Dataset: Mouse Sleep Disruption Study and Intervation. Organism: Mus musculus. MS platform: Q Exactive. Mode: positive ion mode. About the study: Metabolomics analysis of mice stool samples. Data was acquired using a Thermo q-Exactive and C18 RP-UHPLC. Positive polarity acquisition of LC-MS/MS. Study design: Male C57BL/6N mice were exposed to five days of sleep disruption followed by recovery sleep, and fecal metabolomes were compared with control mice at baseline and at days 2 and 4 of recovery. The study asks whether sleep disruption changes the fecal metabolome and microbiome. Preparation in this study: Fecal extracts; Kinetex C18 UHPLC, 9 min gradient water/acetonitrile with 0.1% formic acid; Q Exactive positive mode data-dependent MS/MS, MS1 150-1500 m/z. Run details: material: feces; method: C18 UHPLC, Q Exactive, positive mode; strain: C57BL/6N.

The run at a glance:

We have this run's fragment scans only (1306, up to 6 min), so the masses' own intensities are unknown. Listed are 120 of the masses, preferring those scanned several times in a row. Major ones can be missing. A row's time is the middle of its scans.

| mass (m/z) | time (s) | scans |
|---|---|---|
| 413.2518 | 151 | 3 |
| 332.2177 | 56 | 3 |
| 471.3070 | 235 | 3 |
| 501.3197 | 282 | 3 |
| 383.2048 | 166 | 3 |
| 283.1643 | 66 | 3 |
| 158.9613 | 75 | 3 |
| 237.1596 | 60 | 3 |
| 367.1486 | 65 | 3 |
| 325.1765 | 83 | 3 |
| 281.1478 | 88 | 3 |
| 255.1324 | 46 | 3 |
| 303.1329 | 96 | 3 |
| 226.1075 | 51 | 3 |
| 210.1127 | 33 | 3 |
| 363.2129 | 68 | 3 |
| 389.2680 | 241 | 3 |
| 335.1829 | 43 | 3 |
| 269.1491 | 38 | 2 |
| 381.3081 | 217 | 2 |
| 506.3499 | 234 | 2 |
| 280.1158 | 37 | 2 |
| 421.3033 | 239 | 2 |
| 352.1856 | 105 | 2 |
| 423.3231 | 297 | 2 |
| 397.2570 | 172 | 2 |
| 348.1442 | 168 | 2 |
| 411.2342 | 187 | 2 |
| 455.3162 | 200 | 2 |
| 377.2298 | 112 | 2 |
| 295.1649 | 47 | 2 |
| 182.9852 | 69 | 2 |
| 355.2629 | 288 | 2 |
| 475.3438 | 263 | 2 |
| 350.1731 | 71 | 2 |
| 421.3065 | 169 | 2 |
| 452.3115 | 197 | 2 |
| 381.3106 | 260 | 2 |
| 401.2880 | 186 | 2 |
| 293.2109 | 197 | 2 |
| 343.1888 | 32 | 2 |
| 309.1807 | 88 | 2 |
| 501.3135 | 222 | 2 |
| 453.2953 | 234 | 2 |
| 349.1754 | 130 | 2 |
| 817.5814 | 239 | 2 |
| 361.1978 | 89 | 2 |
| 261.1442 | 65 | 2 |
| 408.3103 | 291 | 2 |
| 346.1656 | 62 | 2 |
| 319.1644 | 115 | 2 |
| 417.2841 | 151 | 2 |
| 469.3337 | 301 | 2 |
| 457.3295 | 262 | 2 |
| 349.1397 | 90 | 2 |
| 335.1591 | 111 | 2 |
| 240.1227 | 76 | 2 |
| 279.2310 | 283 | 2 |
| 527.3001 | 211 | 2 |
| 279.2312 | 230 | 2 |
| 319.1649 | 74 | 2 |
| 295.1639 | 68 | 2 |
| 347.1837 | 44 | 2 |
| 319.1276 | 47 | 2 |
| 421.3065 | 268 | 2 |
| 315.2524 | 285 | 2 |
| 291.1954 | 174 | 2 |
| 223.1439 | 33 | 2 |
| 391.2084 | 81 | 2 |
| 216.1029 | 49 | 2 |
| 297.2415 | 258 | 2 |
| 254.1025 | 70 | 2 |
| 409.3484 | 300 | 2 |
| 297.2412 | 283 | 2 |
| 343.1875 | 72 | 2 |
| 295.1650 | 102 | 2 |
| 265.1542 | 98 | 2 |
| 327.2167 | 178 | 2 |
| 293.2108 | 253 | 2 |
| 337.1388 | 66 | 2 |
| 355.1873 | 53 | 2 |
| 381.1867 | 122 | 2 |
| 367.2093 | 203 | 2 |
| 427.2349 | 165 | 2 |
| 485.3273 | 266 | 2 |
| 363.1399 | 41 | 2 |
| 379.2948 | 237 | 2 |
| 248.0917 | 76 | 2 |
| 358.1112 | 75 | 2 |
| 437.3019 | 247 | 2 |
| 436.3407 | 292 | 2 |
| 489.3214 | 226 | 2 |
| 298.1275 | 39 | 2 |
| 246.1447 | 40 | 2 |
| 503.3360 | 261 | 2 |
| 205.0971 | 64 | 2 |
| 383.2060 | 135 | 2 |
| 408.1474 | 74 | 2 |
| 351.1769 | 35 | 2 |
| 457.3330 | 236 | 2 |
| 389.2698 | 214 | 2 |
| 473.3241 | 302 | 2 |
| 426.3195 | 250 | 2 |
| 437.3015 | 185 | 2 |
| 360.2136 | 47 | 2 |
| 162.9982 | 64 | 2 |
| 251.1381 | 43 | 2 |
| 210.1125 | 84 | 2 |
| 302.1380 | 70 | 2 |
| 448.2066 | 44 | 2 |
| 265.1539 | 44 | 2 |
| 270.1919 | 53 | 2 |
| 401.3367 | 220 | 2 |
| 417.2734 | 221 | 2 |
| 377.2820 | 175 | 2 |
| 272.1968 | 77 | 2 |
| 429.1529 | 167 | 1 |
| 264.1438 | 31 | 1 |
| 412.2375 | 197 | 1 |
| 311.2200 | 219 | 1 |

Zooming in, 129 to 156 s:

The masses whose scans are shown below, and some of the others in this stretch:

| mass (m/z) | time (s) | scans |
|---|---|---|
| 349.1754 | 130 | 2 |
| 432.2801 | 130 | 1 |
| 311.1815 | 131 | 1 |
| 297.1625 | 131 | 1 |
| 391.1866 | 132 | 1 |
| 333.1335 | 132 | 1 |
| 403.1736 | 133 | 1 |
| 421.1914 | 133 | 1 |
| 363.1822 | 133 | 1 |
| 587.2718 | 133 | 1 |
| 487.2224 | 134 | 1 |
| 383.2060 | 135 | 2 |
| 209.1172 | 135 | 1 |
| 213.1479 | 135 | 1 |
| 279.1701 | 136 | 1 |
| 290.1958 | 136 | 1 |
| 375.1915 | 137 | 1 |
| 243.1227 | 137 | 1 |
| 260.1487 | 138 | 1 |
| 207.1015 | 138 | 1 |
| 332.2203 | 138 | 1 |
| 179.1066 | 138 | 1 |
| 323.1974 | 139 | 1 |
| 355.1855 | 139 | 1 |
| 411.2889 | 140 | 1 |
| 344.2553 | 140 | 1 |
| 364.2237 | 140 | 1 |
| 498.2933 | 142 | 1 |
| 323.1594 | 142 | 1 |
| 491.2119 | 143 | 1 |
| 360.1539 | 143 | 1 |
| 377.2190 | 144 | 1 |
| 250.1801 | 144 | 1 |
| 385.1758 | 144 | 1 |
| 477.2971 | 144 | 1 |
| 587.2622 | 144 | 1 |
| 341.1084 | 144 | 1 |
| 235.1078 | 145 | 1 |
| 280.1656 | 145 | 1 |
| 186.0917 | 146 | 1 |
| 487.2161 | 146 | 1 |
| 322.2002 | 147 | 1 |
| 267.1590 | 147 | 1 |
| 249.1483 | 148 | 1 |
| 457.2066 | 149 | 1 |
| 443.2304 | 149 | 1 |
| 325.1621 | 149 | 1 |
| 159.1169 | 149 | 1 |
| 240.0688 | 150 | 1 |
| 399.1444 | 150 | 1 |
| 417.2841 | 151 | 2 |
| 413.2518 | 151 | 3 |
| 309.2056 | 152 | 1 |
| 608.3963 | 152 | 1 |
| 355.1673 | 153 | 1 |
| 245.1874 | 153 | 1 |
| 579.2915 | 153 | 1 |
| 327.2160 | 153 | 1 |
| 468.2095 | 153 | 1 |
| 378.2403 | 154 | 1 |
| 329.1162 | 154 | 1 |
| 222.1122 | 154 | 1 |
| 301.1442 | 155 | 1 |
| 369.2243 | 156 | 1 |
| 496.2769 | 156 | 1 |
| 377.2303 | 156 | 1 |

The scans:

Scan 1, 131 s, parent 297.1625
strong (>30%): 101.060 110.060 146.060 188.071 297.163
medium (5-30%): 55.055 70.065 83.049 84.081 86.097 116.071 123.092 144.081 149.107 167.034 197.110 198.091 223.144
Low-mass fragments fit 149.107 C9H13N2+, 123.092 C7H11N2+, 116.071 C5H10NO2+, 86.097 C5H12N+, 84.081 C5H10N+, 83.049 C5H7O+, 70.065 C4H8N+, 55.055 C4H7+. Possible markers: 86.097 (leucine or isoleucine immonium), 84.081 (lysine or pipecolate immonium), 70.065 (proline immonium). Tentative formulas, best first: C15H25N2O2S+, score 0.18.

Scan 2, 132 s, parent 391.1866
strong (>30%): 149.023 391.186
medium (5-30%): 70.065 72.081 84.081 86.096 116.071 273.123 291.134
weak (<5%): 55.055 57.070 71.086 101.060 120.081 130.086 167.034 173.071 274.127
Low-mass fragments fit 120.081 C8H10N+, 116.071 C5H10NO2+, 86.096 C5H12N+, 84.081 C5H10N+, 72.081 C4H10N+, 71.086 C5H11+, 70.065 C4H8N+, 57.070 C4H9+, 55.055 C4H7+. Possible markers: 86.096 (leucine or isoleucine immonium), 84.081 (lysine or pipecolate immonium), 70.065 (proline immonium). Tentative formulas, best first: C20H27N2O6+, score 0.15.

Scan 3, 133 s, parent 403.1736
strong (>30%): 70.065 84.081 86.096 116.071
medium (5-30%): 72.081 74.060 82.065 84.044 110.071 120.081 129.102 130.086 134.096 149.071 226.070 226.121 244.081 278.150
Low-mass fragments fit 134.096 C9H12N+, 120.081 C8H10N+, 116.071 C5H10NO2+, 86.096 C5H12N+, 84.081 C5H10N+, 84.044 C4H6NO+, 82.065 C5H8N+, 74.060 C3H8NO+, 72.081 C4H10N+, 70.065 C4H8N+. Possible markers: 86.096 (leucine or isoleucine immonium), 84.081 (lysine or pipecolate immonium), 70.065 (proline immonium).

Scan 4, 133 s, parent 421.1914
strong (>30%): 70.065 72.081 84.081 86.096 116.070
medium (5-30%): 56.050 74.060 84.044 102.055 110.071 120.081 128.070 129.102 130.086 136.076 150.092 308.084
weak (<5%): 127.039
Low-mass fragments fit 150.092 C9H12NO+, 120.081 C8H10N+, 116.070 C5H10NO2+, 110.071 C5H8N3+, 102.055 C4H8NO2+, 86.096 C5H12N+, 84.081 C5H10N+, 84.044 C4H6NO+, 74.060 C3H8NO+, 72.081 C4H10N+, 70.065 C4H8N+, 56.050 C3H6N+. Possible markers: 120.081 (phenylalanine immonium), 110.071 (histidine immonium), 86.096 (leucine or isoleucine immonium).

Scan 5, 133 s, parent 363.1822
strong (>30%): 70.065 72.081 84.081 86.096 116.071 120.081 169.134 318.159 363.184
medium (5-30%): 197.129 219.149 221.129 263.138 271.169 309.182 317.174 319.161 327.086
Low-mass fragments fit 120.081 C8H10N+, 116.071 C5H10NO2+, 86.096 C5H12N+, 84.081 C5H10N+, 72.081 C4H10N+, 70.065 C4H8N+. Possible markers: 120.081 (phenylalanine immonium), 86.096 (leucine or isoleucine immonium), 84.081 (lysine or pipecolate immonium).

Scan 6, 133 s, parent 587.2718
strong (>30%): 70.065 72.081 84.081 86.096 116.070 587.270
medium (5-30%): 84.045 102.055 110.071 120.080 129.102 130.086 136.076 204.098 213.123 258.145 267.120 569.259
Low-mass fragments fit 120.080 C8H10N+, 116.070 C5H10NO2+, 102.055 C4H8NO2+, 86.096 C5H12N+, 84.081 C5H10N+, 84.045 C4H6NO+, 72.081 C4H10N+, 70.065 C4H8N+. Possible markers: 86.096 (leucine or isoleucine immonium), 84.081 (lysine or pipecolate immonium), 84.045 (glutamate or glutamine fragment).

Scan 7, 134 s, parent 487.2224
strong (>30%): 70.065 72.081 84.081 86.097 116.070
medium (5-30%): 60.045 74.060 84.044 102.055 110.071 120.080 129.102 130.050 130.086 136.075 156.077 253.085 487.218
Low-mass fragments fit 130.050 C5H8NO3+, 120.080 C8H10N+, 116.070 C5H10NO2+, 102.055 C4H8NO2+, 86.097 C5H12N+, 84.081 C5H10N+, 84.044 C4H6NO+, 74.060 C3H8NO+, 72.081 C4H10N+, 70.065 C4H8N+, 60.045 C2H6NO+. Possible markers: 120.080 (phenylalanine immonium), 86.097 (leucine or isoleucine immonium), 84.081 (lysine or pipecolate immonium).

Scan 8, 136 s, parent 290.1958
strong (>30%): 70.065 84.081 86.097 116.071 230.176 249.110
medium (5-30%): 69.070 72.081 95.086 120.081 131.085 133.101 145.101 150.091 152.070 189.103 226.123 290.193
Best ion formula, uncertain: C14H28NO5+. (p = 0.70).
Peaks: m/z 290.193 C14H28NO5+ precursor | m/z 230.176 C12H24NO3+ | m/z 152.070 C8H10NO2+ | m/z 150.091 C9H12NO+ | m/z 145.101 C11H13+ | m/z 133.101 C10H13+ | m/z 131.085 C10H11+ | m/z 120.081 C8H10N+ | m/z 116.071 C5H10NO2+ | m/z 95.086 C7H11+ | m/z 86.097 C5H12N+ | m/z 84.081 C5H10N+ | m/z 72.081 C4H10N+ | m/z 70.065 C4H8N+ | m/z 69.070 C5H9+

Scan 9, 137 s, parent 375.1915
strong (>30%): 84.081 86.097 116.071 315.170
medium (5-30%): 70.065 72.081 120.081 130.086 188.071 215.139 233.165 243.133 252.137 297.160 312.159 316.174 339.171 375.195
Precursor loses C2H4O2 to 315.170. Tentative formulas, best first: C20H27N2O5+, score 0.66. If right, neutral C20H26N2O5, [M+H]+. Assuming C20H27N2O5+: fragments: 339.171 C20H23N2O3+, 315.170 C18H23N2O3+, 312.159 C19H22NO3+, 297.160 C18H21N2O2+, 252.137 C17H18NO+, 243.133 C11H19N2O4+, 233.165 C14H21N2O+, 215.139 C10H19N2O3+, 188.071 C11H10NO2+, 120.081 C8H10N+, 116.071 C5H10NO2+, 86.097 C5H12N+, 84.081 C5H10N+, 72.081 C4H10N+, 70.065 C4H8N+.

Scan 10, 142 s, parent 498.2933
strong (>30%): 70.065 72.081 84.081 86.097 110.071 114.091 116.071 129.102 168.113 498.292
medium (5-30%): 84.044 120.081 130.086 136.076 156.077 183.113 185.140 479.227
Low-mass fragments fit 120.081 C8H10N+, 116.071 C5H10NO2+, 86.097 C5H12N+, 84.081 C5H10N+, 84.044 C4H6NO+, 72.081 C4H10N+, 70.065 C4H8N+. Possible markers: 120.081 (phenylalanine immonium), 86.097 (leucine or isoleucine immonium), 84.081 (lysine or pipecolate immonium).

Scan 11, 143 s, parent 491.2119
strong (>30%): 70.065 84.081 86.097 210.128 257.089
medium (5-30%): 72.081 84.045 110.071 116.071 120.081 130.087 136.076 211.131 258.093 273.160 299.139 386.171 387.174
Low-mass fragments fit 136.076 C8H10NO+, 120.081 C8H10N+, 116.071 C5H10NO2+, 110.071 C5H8N3+, 86.097 C5H12N+, 84.081 C5H10N+, 84.045 C4H6NO+, 72.081 C4H10N+, 70.065 C4H8N+. Possible markers: 86.097 (leucine or isoleucine immonium), 84.081 (lysine or pipecolate immonium), 70.065 (proline immonium).

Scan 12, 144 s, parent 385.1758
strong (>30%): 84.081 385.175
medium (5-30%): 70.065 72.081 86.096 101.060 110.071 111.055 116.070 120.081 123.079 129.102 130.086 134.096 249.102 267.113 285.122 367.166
Precursor loses H2O to 367.166. Tentative formulas, best first: C21H25N2O5+, score 0.82. If right, neutral C21H24N2O5, [M+H]+. Assuming C21H25N2O5+: peaks explained: 367.166 C21H23N2O4+, 285.122 C16H17N2O3+, 267.113 C16H15N2O2+, 249.102 C16H13N2O+, 134.096 C9H12N+, 129.102 C6H13N2O+, 120.081 C8H10N+, 116.070 C5H10NO2+, 111.055 C5H7N2O+, 101.060 C5H9O2+, 86.096 C5H12N+, 84.081 C5H10N+, 72.081 C4H10N+, 70.065 C4H8N+.

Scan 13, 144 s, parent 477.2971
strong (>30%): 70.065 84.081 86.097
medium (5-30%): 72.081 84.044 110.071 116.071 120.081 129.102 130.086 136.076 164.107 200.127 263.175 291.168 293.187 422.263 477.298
Low-mass fragments fit 120.081 C8H10N+, 116.071 C5H10NO2+, 86.097 C5H12N+, 84.081 C5H10N+, 84.044 C4H6NO+, 72.081 C4H10N+, 70.065 C4H8N+. Possible markers: 86.097 (leucine or isoleucine immonium), 84.081 (lysine or pipecolate immonium), 70.065 (proline immonium). Tentative formulas, best first: C26H41N2O6+, score 0.34.

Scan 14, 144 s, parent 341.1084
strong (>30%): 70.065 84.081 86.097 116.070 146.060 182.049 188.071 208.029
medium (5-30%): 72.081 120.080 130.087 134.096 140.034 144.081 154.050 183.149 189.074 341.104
Low-mass fragments fit 144.081 C10H10N+, 140.034 C6H6NO3+, 134.096 C9H12N+, 120.080 C8H10N+, 116.070 C5H10NO2+, 86.097 C5H12N+, 84.081 C5H10N+, 72.081 C4H10N+, 70.065 C4H8N+. Possible markers: 86.097 (leucine or isoleucine immonium), 84.081 (lysine or pipecolate immonium), 70.065 (proline immonium). Tentative formulas, best first: C15H22N2O3PS+, score 0.46; C16H22ClN2O2S+, score 0.29.

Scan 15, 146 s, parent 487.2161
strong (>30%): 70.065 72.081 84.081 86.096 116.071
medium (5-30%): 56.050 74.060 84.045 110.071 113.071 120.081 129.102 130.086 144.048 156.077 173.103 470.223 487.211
Low-mass fragments fit 120.081 C8H10N+, 116.071 C5H10NO2+, 113.071 C5H9N2O+, 86.096 C5H12N+, 84.081 C5H10N+, 84.045 C4H6NO+, 74.060 C3H8NO+, 72.081 C4H10N+, 70.065 C4H8N+, 56.050 C3H6N+. Possible markers: 120.081 (phenylalanine immonium), 86.096 (leucine or isoleucine immonium), 84.081 (lysine or pipecolate immonium).

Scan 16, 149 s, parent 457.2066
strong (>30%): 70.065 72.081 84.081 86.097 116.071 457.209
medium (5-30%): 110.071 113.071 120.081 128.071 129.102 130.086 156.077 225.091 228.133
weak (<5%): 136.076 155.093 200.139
Low-mass fragments fit 129.102 C6H13N2O+, 120.081 C8H10N+, 116.071 C5H10NO2+, 113.071 C5H9N2O+, 86.097 C5H12N+, 84.081 C5H10N+, 72.081 C4H10N+, 70.065 C4H8N+. Possible markers: 86.097 (leucine or isoleucine immonium), 84.081 (lysine or pipecolate immonium), 70.065 (proline immonium). Tentative formulas, best first: C23H29N4O6+, score 0.09.

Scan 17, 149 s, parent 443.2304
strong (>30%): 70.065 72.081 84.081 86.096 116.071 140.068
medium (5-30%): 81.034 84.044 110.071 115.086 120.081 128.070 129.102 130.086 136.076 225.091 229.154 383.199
Low-mass fragments fit 136.076 C8H10NO+, 120.081 C8H10N+, 116.071 C5H10NO2+, 115.086 C5H11N2O+, 86.096 C5H12N+, 84.081 C5H10N+, 84.044 C4H6NO+, 81.034 C5H5O+, 72.081 C4H10N+, 70.065 C4H8N+. Possible markers: 120.081 (phenylalanine immonium), 86.096 (leucine or isoleucine immonium), 84.081 (lysine or pipecolate immonium).

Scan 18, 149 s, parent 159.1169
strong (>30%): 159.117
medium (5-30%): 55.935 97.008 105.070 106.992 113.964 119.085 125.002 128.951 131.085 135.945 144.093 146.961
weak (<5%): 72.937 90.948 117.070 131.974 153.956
Best ion formula, uncertain: C12H15+.

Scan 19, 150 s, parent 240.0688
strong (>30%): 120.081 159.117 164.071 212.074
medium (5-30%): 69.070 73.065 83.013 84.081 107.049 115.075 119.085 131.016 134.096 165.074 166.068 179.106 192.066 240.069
Best ion formula, uncertain: C11H14NO3S+. (p = 0.69).
Peaks: m/z 240.069 C11H14NO3S+ precursor | m/z 212.074 C10H14NO2S+ | m/z 192.066 C10H10NO3+ | m/z 166.068 C9H12NS+ | m/z 164.071 C9H10NO2+ | m/z 134.096 C9H12N+ | m/z 131.016 C5H7O2S+ | m/z 120.081 C8H10N+ | m/z 119.085 C9H11+ | m/z 115.075 C6H11O2+ | m/z 107.049 C7H7O+ | m/z 84.081 C5H10N+ | m/z 83.013 C4H3O2+ | m/z 73.065 C4H9O+ | m/z 69.070 C5H9+

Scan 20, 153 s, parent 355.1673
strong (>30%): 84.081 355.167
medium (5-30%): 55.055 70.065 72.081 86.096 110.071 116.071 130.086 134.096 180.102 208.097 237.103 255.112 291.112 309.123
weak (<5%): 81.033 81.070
Low-mass fragments fit 134.096 C9H12N+, 116.071 C5H10NO2+, 86.096 C5H12N+, 84.081 C5H10N+, 72.081 C4H10N+, 70.065 C4H8N+, 55.055 C4H7+. Possible markers: 86.096 (leucine or isoleucine immonium), 84.081 (lysine or pipecolate immonium), 70.065 (proline immonium). Tentative formulas, best first: C17H27N2O4S+, score 0.10.

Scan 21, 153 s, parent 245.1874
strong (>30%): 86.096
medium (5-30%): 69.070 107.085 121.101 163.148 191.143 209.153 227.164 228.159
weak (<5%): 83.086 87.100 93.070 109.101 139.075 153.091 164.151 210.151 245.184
[M+H]+ of C12H24N2O3; a weak lead is Leucylleucine, CC(C)CC(N)C(=O)NC(CC(C)C)C(=O)O or something close to it. (p = 0.69).
Chance of each structure for C12H24N2O3 [M+H]+: Leucylleucine, CC(C)CC(N)C(=O)NC(CC(C)C)C(=O)O 0.07 | H-Leu-Ile-OH, CCC(C)C(NC(=O)C(N)CC(C)C)C(=O)O 0.05 | Isoleucylisoleucine, CCC(C)C(N)C(=O)NC(C(=O)O)C(C)CC 0.04 | something else 0.84
Peaks: m/z 245.184 C12H25N2O3+ precursor | m/z 228.159 C12H22NO3+ | m/z 153.091 C9H13O2+ | m/z 121.101 C9H13+ | m/z 109.101 C8H13+ | m/z 107.085 C8H11+ | m/z 86.096 C5H12N+ | m/z 69.070 C5H9+

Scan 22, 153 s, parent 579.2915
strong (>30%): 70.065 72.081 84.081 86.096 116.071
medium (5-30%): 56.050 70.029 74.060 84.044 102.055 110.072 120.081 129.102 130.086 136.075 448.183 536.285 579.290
Low-mass fragments fit 120.081 C8H10N+, 116.071 C5H10NO2+, 102.055 C4H8NO2+, 86.096 C5H12N+, 84.081 C5H10N+, 84.044 C4H6NO+, 74.060 C3H8NO+, 72.081 C4H10N+, 70.065 C4H8N+, 70.029 C3H4NO+, 56.050 C3H6N+. Possible markers: 120.081 (phenylalanine immonium), 86.096 (leucine or isoleucine immonium), 84.081 (lysine or pipecolate immonium).

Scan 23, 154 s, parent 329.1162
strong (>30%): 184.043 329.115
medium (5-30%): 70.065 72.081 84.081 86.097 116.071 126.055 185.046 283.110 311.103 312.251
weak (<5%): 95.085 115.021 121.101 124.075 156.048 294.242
Best ion formula, uncertain: C14H21N2O5S+. (p = 0.62).
Peaks: m/z 329.115 C14H21N2O5S+ precursor | m/z 283.110 C13H19N2O3S+ | m/z 184.043 C8H10NO2S+ | m/z 126.055 C6H8NO2+ | m/z 124.075 C7H10NO+ | m/z 116.071 C5H10NO2+ | m/z 86.097 C5H12N+ | m/z 84.081 C5H10N+ | m/z 72.081 C4H10N+ | m/z 70.065 C4H8N+

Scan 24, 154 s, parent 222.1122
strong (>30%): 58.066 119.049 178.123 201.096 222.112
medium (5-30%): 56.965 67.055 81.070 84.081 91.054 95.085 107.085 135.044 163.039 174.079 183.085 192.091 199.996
Ion C12H16NO3+, likely [M+H]+ of C12H15NO3; structure open. (p = 0.84).
Peaks: m/z 222.112 C12H16NO3+ precursor | m/z 178.123 C11H16NO+ | m/z 163.039 C9H7O3+ | m/z 135.044 C8H7O2+ | m/z 119.049 C8H7O+ | m/z 107.085 C8H11+ | m/z 95.085 C7H11+ | m/z 91.054 C7H7+ | m/z 84.081 C5H10N+ | m/z 81.070 C6H9+ | m/z 67.055 C5H7+ | m/z 58.066 C3H8N+

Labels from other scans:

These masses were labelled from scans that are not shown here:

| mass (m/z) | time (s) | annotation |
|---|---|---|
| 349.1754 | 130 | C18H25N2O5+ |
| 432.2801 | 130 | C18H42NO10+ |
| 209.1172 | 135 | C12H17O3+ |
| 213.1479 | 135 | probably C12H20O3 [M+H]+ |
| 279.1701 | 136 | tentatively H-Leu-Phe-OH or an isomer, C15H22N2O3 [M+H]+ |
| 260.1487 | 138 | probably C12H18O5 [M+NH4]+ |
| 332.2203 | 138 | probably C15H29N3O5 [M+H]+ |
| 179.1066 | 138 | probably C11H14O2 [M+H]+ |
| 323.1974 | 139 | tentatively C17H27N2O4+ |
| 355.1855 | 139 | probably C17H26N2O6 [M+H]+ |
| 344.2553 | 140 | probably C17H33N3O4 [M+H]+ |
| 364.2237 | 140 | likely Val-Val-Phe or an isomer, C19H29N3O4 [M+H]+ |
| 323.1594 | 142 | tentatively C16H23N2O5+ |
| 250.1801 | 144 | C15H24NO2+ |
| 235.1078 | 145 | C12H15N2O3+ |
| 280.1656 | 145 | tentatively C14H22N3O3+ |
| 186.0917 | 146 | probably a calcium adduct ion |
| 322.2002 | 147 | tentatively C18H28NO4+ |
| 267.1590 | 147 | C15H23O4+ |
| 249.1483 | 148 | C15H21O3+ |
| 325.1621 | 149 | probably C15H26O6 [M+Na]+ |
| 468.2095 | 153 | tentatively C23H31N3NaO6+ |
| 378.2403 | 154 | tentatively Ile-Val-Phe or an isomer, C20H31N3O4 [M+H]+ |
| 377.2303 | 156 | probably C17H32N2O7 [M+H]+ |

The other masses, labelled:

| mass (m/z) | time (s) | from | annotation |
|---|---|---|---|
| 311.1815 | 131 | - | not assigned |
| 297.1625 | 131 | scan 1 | not assigned |
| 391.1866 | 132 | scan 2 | not assigned |
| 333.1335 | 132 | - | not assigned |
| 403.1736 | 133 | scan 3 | not assigned |
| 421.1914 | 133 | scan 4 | not assigned |
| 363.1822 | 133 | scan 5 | not assigned |
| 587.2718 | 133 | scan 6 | not assigned |
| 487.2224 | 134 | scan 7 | not assigned |
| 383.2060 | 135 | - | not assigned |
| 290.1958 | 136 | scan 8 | tentatively C14H28NO5+ |
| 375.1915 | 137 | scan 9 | not assigned |
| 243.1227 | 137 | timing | probably [M+H]+ of the molecule that gives 260.1487 (C12H18O5) |
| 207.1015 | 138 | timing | probably [M+H-2H2O]+ of the molecule that gives 260.1487 (C12H18O5) |
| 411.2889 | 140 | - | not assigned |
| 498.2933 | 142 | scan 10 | not assigned |
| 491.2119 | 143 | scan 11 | not assigned |
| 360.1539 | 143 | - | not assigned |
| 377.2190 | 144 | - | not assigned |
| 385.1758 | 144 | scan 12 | not assigned |
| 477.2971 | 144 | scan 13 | not assigned |
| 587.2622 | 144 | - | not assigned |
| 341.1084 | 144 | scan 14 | not assigned |
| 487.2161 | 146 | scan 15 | not assigned |
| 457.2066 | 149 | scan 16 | not assigned |
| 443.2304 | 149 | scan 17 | not assigned |
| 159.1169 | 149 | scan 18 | tentatively C12H15+ |
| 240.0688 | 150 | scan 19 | tentatively C11H14NO3S+ |
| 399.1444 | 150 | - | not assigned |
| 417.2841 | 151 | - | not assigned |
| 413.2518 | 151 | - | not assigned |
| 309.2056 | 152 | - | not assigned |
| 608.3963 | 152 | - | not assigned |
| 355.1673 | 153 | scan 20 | not assigned |
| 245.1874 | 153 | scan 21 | tentatively Leucylleucine or an isomer, C12H24N2O3 [M+H]+ |
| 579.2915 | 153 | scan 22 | not assigned |
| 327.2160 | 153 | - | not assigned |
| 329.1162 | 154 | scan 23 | tentatively C14H21N2O5S+ |
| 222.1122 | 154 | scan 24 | probably C12H15NO3 [M+H]+ |
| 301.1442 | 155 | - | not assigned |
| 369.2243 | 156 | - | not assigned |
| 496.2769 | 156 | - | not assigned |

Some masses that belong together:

- At 138 s, 3 masses probably come from one molecule, C12H18O5: 260.1487 [M+NH4]+, 243.1227 [M+H]+ and 207.1015 [M+H-2H2O]+.